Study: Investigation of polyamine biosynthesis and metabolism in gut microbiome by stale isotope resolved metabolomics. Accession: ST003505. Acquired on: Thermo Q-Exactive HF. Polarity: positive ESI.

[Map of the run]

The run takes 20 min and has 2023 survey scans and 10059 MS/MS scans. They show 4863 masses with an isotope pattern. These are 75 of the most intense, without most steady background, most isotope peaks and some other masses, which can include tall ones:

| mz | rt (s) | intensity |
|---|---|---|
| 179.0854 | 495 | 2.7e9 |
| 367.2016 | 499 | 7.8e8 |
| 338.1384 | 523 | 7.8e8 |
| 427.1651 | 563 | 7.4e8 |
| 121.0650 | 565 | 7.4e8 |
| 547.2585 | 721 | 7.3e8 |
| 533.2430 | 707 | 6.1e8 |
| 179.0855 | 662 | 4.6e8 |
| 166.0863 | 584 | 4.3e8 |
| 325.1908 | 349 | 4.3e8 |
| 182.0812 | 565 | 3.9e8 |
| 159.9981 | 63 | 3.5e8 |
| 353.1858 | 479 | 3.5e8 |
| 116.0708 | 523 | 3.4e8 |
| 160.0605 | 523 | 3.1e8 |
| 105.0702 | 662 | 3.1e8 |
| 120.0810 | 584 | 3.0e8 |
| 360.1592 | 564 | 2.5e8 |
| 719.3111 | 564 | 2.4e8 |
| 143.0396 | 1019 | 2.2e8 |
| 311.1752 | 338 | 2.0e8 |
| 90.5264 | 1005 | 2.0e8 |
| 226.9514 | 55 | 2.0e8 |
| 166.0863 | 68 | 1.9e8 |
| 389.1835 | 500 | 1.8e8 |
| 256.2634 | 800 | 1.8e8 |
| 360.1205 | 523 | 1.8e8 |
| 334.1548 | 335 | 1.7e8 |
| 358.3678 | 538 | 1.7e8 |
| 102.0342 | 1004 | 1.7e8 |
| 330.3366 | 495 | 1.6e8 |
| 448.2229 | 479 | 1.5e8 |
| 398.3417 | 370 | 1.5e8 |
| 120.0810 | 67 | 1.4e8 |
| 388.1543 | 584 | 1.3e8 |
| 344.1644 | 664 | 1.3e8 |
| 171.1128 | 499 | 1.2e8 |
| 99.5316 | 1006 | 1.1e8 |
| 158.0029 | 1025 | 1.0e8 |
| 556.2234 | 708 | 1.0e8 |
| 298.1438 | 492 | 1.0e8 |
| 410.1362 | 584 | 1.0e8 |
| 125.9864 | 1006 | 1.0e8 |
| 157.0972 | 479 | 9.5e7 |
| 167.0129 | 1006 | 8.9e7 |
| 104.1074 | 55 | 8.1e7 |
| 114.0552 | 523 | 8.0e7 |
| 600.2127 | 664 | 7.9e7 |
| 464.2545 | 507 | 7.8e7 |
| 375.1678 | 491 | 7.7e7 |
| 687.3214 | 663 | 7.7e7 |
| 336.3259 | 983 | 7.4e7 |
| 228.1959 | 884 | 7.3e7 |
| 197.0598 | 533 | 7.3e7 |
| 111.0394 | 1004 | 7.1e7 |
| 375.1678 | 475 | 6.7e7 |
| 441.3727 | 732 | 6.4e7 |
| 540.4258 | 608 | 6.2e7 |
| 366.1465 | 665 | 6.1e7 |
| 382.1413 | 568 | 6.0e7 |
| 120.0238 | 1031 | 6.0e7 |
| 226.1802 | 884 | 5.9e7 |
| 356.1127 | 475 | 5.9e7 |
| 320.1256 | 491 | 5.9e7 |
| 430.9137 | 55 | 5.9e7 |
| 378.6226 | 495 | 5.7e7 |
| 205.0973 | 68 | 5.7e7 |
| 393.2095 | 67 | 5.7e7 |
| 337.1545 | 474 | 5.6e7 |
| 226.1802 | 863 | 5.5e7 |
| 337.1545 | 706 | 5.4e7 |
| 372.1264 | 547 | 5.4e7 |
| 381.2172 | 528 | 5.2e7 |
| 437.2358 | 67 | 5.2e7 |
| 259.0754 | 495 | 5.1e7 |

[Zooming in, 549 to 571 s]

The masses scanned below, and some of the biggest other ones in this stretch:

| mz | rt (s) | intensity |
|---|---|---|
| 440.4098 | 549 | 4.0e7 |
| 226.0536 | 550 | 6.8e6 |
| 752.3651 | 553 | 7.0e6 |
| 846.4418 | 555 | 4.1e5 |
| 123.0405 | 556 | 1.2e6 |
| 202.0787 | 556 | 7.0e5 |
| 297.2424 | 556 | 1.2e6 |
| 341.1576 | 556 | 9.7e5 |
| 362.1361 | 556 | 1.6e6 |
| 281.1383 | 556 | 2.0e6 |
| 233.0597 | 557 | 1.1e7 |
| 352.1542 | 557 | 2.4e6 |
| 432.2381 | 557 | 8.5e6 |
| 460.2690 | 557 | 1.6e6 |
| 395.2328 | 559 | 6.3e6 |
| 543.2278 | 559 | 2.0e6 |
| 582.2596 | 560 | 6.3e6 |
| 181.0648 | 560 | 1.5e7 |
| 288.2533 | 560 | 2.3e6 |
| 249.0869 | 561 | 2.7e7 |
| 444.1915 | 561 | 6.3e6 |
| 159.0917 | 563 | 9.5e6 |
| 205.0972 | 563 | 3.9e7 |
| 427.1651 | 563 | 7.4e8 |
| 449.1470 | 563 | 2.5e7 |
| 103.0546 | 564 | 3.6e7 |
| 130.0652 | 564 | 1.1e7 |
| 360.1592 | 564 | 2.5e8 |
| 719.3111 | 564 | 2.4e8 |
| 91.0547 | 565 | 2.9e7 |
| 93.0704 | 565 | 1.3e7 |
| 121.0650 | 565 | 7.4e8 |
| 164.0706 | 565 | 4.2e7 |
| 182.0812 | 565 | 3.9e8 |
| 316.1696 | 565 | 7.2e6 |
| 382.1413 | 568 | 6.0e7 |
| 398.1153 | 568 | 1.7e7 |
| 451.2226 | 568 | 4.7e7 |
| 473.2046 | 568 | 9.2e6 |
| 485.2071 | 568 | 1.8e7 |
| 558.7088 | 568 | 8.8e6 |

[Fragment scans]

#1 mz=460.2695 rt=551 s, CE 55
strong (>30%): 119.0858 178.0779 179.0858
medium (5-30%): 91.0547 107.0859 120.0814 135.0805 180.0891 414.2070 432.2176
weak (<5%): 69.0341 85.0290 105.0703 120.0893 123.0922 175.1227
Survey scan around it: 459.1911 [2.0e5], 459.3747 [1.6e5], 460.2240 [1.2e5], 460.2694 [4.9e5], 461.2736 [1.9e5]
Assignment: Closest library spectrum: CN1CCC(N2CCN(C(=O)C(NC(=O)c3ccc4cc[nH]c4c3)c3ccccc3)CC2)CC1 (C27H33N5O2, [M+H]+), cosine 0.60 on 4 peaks; too weak to name it. Formula candidates: C26H38NO6+, score 0.86. By mass alone: 135.0805 C9H11O+, 120.0814 C8H10N+, 119.0858 C9H11+, 107.0859 C8H11+, 91.0547 C7H7+.

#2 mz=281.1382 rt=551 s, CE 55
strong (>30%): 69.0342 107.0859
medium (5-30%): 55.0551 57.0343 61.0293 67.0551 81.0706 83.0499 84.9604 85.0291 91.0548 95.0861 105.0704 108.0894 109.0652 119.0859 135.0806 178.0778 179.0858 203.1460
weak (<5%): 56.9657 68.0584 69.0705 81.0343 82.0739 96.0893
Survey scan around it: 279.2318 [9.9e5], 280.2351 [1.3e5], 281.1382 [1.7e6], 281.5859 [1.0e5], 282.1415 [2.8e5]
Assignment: The ion is C15H21O5+. This scan alone may not settle the call.

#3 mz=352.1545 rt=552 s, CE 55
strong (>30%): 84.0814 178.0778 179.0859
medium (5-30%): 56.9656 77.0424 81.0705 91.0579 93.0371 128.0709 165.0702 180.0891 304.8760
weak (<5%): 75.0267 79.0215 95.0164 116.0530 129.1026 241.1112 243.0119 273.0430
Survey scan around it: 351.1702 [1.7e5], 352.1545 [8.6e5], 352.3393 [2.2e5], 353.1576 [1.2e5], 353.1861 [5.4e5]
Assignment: The ion is C21H22NO4+. Likely class: Fluorenes.

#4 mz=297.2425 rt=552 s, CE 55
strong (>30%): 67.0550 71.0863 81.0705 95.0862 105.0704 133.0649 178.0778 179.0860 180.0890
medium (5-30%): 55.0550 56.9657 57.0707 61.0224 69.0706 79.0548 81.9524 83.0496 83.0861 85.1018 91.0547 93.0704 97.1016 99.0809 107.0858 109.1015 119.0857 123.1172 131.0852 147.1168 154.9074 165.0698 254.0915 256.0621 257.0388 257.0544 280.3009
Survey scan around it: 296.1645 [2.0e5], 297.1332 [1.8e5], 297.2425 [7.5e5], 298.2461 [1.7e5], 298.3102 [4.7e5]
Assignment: C18H33O3+; most likely C18H32O3 as [M+H]+. No structure assigned.

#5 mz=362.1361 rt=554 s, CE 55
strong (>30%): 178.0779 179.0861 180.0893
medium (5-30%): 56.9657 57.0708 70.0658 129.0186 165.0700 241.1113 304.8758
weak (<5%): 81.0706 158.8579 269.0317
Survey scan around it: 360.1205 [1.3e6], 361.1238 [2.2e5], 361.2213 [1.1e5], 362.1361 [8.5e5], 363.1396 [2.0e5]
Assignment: The ion is C20H21NNaO4+. This ion alone may not settle the call.

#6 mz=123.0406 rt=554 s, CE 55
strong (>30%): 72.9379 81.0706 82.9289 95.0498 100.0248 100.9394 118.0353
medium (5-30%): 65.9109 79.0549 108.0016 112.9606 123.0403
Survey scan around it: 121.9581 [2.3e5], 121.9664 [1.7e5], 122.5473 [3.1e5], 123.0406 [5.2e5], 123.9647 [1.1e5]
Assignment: Unknown.

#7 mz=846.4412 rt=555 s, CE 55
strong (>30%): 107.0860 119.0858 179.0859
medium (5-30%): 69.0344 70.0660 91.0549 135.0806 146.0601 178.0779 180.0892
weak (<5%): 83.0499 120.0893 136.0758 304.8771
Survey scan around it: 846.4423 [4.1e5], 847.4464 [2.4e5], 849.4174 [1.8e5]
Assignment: By mass alone: 146.0601 C9H8NO+, 135.0806 C9H11O+, 119.0858 C9H11+, 107.0860 C8H11+, 91.0549 C7H7+.

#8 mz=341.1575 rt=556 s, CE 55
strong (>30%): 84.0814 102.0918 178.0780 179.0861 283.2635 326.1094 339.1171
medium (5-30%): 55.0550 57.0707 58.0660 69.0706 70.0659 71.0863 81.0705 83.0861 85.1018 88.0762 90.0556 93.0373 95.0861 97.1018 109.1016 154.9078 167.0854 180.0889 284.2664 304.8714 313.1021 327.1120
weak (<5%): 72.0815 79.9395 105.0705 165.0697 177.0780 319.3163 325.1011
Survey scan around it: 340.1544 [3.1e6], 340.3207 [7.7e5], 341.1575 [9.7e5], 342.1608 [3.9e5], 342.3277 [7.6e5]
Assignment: The ion is C20H22NO4+. The selected precursor is its M+1 isotope peak.

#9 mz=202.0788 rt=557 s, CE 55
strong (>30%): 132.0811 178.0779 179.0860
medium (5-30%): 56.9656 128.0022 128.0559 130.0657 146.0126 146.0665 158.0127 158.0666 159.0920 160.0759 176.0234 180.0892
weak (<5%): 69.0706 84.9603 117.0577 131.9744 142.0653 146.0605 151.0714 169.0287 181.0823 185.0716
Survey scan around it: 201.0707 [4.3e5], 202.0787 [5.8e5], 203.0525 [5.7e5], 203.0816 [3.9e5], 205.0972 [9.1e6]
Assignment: Not annotated.

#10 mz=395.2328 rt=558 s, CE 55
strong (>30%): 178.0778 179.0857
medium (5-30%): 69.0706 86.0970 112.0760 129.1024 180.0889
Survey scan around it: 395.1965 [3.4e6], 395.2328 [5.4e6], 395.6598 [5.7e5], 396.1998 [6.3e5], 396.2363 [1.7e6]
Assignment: Peaks explained: 179.0857 C14H11+, 86.0970 C5H12N+. The ion is C24H31N2O3+. Likely class: Fluorenes.

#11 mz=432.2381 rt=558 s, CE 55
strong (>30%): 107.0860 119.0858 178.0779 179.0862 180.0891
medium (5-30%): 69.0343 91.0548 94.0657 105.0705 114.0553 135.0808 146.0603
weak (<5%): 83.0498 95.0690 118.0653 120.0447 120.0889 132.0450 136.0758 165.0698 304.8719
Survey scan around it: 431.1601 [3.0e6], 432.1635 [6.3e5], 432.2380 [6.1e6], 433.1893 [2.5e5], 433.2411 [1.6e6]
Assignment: Peaks explained: 179.0862 C14H11+, 119.0858 C9H11+. Tentative composition C24H34NO6+.

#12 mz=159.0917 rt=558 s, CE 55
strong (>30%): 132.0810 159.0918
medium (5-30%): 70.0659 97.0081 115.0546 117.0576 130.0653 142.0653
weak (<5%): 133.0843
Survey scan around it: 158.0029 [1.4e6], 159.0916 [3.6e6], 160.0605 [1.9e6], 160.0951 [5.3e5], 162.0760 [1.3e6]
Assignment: Assigned product ions: 132.0810 C9H10N+, 130.0653 C9H8N+. C10H11N2+; most likely C10H10N2 as [M+H]+. No structure assigned.
Structure candidates for C10H10N2 [M+H]+, most likely first: 1,2,3,4-tetrahydropyrrolo[2,3-b]indole, c1ccc2c3c([nH]c2c1)NCC3 15%; none of these 85%

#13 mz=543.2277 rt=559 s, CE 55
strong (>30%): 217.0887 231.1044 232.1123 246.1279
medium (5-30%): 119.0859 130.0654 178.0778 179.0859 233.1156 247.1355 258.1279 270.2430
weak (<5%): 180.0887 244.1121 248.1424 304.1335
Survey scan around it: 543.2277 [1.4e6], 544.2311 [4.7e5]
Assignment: By mass alone: 130.0654 C9H8N+, 119.0859 C9H11+.

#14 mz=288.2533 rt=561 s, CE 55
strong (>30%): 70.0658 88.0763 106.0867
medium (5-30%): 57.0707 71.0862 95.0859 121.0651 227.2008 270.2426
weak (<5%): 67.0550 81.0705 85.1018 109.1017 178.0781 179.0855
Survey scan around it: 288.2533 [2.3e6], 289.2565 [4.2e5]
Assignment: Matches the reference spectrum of Lauryl diethanolamide. Formula C16H33NO3, ion [M+H]+, structure CCCCCCCCCCCC(=O)N(CCO)CCO. The spectrum does not place double bonds or branches.

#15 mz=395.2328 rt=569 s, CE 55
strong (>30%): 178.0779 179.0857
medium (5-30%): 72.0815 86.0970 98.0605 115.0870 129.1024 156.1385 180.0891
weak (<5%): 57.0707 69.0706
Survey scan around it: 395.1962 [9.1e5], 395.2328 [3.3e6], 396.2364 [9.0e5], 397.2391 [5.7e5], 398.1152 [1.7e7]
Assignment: The ion is C24H31N2O3+.

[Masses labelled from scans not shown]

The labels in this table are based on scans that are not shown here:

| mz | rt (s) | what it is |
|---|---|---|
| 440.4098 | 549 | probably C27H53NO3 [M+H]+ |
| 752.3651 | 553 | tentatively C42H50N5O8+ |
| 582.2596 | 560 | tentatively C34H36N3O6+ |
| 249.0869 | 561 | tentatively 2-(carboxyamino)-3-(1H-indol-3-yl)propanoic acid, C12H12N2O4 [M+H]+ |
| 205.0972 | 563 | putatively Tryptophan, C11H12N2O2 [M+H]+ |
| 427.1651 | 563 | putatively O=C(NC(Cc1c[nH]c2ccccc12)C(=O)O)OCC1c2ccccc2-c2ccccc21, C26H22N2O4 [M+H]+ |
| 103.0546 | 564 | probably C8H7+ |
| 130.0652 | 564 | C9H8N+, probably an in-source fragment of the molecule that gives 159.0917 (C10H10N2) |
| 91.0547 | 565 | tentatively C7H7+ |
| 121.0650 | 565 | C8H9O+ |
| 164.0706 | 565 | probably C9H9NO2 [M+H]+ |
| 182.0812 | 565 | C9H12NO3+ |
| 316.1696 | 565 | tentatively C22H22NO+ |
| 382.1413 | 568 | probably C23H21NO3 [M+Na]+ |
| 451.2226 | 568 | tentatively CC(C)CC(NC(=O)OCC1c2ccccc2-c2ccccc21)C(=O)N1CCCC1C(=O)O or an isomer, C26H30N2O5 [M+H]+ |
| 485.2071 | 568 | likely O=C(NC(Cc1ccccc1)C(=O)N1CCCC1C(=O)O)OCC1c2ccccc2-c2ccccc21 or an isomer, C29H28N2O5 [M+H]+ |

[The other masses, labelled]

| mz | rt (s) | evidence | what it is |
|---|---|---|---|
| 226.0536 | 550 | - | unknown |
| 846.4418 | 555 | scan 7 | unknown |
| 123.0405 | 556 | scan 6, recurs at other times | unknown (perhaps background, or a peak's tail) |
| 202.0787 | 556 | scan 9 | unknown |
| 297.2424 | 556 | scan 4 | probably C18H32O3 [M+H]+ |
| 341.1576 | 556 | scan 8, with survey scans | probably an isotope peak of 340.1544 |
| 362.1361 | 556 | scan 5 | probably C20H21NNaO4+ |
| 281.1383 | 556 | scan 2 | probably C15H21O5+ |
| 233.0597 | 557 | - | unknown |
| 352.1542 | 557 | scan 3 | C21H22NO4+ |
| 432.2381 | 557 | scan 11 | tentatively C24H34NO6+ |
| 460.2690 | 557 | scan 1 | unknown |
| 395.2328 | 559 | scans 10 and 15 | C24H31N2O3+ |
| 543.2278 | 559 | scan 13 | unknown |
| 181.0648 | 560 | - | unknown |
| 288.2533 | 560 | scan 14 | putatively Lauryl diethanolamide or an isomer, C16H33NO3 [M+H]+, usually a lab contaminant |
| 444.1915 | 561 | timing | probably [M+NH4]+ of the molecule that gives 427.1651 (C26H22N2O4) |
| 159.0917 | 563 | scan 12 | probably C10H10N2 [M+H]+ |
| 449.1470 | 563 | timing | probably [M+Na]+ of the molecule that gives 427.1651 (C26H22N2O4) |
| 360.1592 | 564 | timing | probably [M+H]+ of the molecule that gives 382.1413 (C23H21NO3) |
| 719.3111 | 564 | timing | probably [2M+H]+ of the molecule that gives 382.1413 (C23H21NO3) |
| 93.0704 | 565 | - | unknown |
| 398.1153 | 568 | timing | probably [M+K]+ of the molecule that gives 382.1413 (C23H21NO3) |
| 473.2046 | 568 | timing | probably [M+Na]+ of the molecule that gives 451.2226 (C26H30N2O5) |
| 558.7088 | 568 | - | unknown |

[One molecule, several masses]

- At 563 s, 3 masses probably come from one molecule, putatively O=C(NC(Cc1c[nH]c2ccccc12)C(=O)O)OCC1c2ccccc2-c2ccccc21 (C26H22N2O4): 427.1651 [M+H]+, 449.1470 [M+Na]+ and 444.1915 [M+NH4]+.
- At 563 s, 2 masses probably come from one molecule, C10H10N2: 159.0917 [M+H]+ and 130.0652 fragment.
- At 568 s, 2 masses probably come from one molecule, tentatively CC(C)CC(NC(=O)OCC1c2ccccc2-c2ccccc21)C(=O)N1CCCC1C(=O)O or an isomer (C26H30N2O5): 451.2226 [M+H]+ and 473.2046 [M+Na]+.
- At 568 s, 4 masses probably come from one molecule, C23H21NO3: 382.1413 [M+Na]+, 360.1592 [M+H]+, 398.1153 [M+K]+ and 719.3111 [2M+H]+.